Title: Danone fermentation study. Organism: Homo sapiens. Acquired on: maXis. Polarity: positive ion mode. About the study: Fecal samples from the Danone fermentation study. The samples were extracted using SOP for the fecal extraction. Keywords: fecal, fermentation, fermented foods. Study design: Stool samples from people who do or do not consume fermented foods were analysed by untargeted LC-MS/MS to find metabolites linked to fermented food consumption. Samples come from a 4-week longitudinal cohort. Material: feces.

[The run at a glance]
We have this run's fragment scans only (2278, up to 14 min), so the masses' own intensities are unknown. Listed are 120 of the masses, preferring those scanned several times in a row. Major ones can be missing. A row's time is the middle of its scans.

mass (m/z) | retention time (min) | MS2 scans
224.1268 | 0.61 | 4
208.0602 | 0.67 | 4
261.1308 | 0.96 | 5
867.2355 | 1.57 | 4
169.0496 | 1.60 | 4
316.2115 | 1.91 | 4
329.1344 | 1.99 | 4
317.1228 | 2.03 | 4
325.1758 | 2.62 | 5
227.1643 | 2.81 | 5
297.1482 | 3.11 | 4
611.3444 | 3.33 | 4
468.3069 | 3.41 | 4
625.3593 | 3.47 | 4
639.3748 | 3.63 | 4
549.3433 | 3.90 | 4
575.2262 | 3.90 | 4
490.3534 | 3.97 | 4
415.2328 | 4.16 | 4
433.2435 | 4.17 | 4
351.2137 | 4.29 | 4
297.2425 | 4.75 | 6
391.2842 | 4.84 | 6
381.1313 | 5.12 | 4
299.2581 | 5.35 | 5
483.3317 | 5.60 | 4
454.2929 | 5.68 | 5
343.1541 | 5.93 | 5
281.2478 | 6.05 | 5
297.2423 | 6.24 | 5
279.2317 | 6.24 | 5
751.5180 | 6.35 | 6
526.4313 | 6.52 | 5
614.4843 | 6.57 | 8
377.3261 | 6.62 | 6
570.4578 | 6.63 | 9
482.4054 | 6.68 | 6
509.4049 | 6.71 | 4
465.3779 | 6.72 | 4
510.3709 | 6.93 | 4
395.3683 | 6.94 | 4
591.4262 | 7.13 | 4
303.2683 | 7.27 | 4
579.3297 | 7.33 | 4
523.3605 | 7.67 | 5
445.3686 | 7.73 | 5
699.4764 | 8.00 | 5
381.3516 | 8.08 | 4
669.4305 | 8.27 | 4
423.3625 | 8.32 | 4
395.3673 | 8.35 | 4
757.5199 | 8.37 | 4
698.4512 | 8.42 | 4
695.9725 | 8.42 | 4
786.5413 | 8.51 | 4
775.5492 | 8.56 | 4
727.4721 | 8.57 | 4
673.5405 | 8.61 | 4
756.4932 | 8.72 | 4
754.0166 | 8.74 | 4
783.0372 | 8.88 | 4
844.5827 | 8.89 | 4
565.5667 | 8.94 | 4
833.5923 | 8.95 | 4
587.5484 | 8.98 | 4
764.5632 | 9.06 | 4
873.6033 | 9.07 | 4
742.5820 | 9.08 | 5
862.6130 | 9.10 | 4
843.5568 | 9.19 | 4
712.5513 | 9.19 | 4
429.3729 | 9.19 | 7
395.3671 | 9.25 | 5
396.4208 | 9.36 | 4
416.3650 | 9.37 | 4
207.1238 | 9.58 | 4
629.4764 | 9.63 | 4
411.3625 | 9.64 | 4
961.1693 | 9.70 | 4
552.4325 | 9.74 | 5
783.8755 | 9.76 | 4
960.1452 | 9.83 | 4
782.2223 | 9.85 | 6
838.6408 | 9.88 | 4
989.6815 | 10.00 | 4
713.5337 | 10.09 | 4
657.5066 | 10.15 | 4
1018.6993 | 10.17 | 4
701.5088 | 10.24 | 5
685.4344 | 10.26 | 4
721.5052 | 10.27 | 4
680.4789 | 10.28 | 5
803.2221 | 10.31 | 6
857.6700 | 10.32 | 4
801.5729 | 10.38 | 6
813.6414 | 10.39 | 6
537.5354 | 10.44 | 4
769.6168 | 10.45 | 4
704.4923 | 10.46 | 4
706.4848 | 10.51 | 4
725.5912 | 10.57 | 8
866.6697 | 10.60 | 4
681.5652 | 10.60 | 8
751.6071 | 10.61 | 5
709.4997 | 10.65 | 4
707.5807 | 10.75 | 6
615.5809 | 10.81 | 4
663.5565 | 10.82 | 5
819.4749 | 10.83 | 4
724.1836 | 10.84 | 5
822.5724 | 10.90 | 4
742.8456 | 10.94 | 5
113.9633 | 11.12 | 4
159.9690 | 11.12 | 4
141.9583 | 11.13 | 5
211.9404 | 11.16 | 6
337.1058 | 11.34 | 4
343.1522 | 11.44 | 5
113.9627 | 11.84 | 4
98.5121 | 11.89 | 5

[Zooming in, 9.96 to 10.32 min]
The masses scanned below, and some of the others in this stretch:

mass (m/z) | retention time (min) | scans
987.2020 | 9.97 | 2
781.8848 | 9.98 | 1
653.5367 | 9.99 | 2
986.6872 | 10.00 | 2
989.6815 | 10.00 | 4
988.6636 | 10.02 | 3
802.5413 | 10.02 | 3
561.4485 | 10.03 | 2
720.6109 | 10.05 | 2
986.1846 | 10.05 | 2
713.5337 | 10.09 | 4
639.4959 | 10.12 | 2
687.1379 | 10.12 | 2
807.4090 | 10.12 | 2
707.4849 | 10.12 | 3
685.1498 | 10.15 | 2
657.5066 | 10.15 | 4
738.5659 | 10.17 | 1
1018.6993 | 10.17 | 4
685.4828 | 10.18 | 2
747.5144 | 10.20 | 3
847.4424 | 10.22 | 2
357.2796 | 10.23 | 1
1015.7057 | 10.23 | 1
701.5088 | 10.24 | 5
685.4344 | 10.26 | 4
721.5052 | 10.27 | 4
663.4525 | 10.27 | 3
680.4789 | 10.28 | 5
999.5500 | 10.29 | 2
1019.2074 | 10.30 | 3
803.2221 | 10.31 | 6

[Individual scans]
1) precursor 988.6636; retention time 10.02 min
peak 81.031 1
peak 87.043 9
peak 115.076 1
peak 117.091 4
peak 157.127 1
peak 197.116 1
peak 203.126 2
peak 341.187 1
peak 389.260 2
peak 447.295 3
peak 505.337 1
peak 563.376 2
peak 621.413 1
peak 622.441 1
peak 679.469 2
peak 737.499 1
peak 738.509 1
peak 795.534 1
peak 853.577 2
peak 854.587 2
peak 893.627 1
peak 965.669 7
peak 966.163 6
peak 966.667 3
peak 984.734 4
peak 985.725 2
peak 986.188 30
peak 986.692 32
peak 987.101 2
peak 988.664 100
Small ions: 117.091 C6H13O2+, 87.043 C4H7O2+.

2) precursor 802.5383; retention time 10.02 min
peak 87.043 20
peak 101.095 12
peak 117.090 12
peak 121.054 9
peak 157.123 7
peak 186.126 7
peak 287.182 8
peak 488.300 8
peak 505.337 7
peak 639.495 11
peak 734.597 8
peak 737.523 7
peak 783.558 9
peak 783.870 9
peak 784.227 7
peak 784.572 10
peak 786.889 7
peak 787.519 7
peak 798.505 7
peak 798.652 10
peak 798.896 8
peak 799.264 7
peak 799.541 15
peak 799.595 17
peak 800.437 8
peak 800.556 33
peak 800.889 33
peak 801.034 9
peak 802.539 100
Small ions: 157.123 C9H17O2+, 87.043 C4H7O2+.

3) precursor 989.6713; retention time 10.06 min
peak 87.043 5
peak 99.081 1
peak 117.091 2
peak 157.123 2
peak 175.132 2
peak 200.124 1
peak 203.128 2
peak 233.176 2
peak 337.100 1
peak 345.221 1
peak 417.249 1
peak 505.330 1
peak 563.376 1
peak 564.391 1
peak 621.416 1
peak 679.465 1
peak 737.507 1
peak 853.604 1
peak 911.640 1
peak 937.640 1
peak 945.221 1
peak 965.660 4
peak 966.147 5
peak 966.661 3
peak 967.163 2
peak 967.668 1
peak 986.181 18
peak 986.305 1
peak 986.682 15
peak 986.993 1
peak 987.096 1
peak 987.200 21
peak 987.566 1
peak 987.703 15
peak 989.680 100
Small ions: 117.091 C6H13O2+, 87.043 C4H7O2+.

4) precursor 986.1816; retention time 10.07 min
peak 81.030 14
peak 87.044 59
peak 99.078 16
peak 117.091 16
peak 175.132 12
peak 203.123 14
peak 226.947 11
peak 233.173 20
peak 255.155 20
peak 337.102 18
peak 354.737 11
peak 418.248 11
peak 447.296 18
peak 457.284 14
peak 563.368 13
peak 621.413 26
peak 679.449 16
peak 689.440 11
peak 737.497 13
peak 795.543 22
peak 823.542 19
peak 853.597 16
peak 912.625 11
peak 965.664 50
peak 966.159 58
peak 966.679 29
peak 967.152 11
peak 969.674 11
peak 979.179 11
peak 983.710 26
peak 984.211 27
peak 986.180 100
Small ions: 117.091 C6H13O2+, 87.044 C4H7O2+.

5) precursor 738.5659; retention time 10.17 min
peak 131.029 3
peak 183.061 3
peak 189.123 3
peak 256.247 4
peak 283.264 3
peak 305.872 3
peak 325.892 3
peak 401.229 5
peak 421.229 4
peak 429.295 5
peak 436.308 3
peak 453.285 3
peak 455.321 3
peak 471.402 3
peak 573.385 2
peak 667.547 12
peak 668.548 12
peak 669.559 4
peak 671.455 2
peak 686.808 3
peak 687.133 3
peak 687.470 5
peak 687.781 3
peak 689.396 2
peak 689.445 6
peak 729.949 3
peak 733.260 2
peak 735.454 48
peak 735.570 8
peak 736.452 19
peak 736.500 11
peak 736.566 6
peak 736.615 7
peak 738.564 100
Best ion formula, uncertain: C44H77NNaO6+. This ion alone may not settle the call.

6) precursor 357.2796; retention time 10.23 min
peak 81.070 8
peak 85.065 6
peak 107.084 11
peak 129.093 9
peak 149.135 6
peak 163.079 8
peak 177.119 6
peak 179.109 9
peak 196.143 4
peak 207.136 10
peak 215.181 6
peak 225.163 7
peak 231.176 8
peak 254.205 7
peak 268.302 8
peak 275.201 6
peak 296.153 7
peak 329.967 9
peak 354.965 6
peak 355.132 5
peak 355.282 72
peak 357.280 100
The ion is C24H37O2+. A better scan would help confirm this.

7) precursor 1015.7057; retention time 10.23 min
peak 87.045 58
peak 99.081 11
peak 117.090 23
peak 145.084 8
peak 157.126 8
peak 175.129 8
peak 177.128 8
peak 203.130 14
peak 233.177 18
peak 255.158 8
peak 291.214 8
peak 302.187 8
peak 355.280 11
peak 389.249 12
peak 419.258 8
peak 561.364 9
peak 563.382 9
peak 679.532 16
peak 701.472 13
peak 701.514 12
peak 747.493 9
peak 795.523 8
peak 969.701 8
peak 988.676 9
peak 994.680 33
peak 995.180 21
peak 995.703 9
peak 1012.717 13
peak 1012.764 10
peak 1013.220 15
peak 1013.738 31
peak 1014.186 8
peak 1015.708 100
Neutral losses: CH2O2 to 969.701. Small ions: 99.081 C6H11O+, 87.045 C4H7O2+.

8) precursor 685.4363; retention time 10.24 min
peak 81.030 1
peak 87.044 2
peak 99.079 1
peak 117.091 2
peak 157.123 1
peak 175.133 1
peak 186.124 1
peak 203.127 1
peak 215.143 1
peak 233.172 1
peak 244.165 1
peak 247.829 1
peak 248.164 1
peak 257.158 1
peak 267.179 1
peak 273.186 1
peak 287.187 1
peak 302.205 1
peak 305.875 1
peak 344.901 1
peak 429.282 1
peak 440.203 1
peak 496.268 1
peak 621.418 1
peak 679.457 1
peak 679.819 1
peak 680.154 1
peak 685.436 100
Best ion formula, uncertain: C42H63NaO4P+. This ion alone may not settle the call.

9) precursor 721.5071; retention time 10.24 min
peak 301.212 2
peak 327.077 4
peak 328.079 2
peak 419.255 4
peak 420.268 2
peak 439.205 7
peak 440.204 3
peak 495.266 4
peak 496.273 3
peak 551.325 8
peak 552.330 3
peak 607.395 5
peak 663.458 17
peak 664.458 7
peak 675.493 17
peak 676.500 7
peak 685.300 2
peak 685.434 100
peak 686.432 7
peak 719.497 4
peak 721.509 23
Best ion formula, uncertain: C44H70N2O4P+. This ion alone may not settle the call. Some main peaks are unassigned, so the spectrum may be mixed.

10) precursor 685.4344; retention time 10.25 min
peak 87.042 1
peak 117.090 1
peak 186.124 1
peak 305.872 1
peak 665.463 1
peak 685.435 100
Best ion formula, uncertain: C42H63NaO4P+. This ion alone may not settle the call.

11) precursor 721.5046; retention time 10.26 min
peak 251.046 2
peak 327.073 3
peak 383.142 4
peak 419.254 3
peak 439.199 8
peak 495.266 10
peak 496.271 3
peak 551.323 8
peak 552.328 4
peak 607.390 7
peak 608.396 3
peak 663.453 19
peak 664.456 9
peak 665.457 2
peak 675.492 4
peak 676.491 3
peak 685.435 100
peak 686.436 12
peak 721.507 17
Best ion formula, uncertain: C44H70N2O4P+. This ion alone may not settle the call. Some main peaks are unassigned, so the spectrum may be mixed.

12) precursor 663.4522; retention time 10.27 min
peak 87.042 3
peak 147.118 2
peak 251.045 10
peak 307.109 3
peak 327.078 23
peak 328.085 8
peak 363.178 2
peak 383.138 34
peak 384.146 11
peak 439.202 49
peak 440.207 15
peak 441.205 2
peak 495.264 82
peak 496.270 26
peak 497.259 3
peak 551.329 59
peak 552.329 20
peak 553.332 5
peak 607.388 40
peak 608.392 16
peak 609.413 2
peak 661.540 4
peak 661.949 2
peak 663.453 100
The precursor loses C4H8 (butene) to 607.388. Putatively Tris(2,4-di-tert-butylphenyl)phosphate (C42H63O4P, [M+H]+): CC(C)(C)c1ccc(OP(=O)(Oc2ccc(C(C)(C)C)cc2C(C)(C)C)Oc2ccc(C(C)(C)C)cc2C(C)(C)C)c(C(C)(C)C)c1. Class: Organic acids and derivatives / Organic phosphoric acids and derivatives.

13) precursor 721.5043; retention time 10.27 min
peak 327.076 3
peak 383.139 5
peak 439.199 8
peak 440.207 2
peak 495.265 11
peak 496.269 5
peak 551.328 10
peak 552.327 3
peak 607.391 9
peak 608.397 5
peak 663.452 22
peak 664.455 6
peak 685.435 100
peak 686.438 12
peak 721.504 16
Best ion formula, uncertain: C44H70N2O4P+. This ion alone may not settle the call. Some main peaks are unassigned, so the spectrum may be mixed.

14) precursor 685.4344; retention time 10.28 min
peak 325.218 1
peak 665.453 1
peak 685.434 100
Appears at about the same time as scan 12, and the two masses fit one molecule, C42H63O4P, as [M+H]+ there and [M+Na]+ here. So this ion is probably C42H63NaO4P+.

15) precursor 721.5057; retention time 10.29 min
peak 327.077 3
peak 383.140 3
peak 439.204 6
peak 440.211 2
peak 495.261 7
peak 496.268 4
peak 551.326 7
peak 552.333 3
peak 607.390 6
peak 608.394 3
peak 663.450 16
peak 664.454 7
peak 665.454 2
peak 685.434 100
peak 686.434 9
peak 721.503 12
Best ion formula, uncertain: C44H70N2O4P+. This ion alone may not settle the call. Some main peaks are unassigned, so the spectrum may be mixed.

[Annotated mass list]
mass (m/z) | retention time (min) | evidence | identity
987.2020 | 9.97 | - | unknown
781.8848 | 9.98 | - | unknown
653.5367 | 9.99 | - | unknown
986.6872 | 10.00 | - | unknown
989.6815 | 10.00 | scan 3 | unknown
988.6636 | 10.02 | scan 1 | unknown
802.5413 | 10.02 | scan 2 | unknown
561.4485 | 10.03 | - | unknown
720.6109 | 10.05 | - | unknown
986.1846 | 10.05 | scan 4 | unknown
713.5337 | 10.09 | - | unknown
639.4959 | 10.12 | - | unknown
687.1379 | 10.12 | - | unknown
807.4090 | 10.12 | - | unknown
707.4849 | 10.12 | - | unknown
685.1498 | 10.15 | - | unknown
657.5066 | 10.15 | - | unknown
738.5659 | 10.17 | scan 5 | tentatively C44H77NNaO6+
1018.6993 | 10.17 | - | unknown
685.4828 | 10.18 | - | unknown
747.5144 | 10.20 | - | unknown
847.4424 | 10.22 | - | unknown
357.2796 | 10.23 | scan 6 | probably C24H37O2+
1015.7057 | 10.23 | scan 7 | unknown
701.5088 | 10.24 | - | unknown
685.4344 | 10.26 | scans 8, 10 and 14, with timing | probably [M+Na]+ of the molecule that gives 663.4525 (putatively Tris(2,4-di-tert-butylphenyl)phosphate), usually a lab contaminant
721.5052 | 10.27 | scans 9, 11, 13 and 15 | tentatively C44H70N2O4P+ (the spectrum may be mixed)
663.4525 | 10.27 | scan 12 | putatively Tris(2,4-di-tert-butylphenyl)phosphate, C42H63O4P [M+H]+, usually a lab contaminant
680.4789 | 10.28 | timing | probably [M+NH4]+ of the molecule that gives 663.4525 (putatively Tris(2,4-di-tert-butylphenyl)phosphate), usually a lab contaminant
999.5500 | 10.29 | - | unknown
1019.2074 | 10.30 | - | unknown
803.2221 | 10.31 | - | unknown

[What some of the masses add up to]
- At 10.27 min, 3 masses probably come from one molecule, putatively Tris(2,4-di-tert-butylphenyl)phosphate (C42H63O4P), usually a lab contaminant: 663.4525 [M+H]+, 685.4344 [M+Na]+ and 680.4789 [M+NH4]+.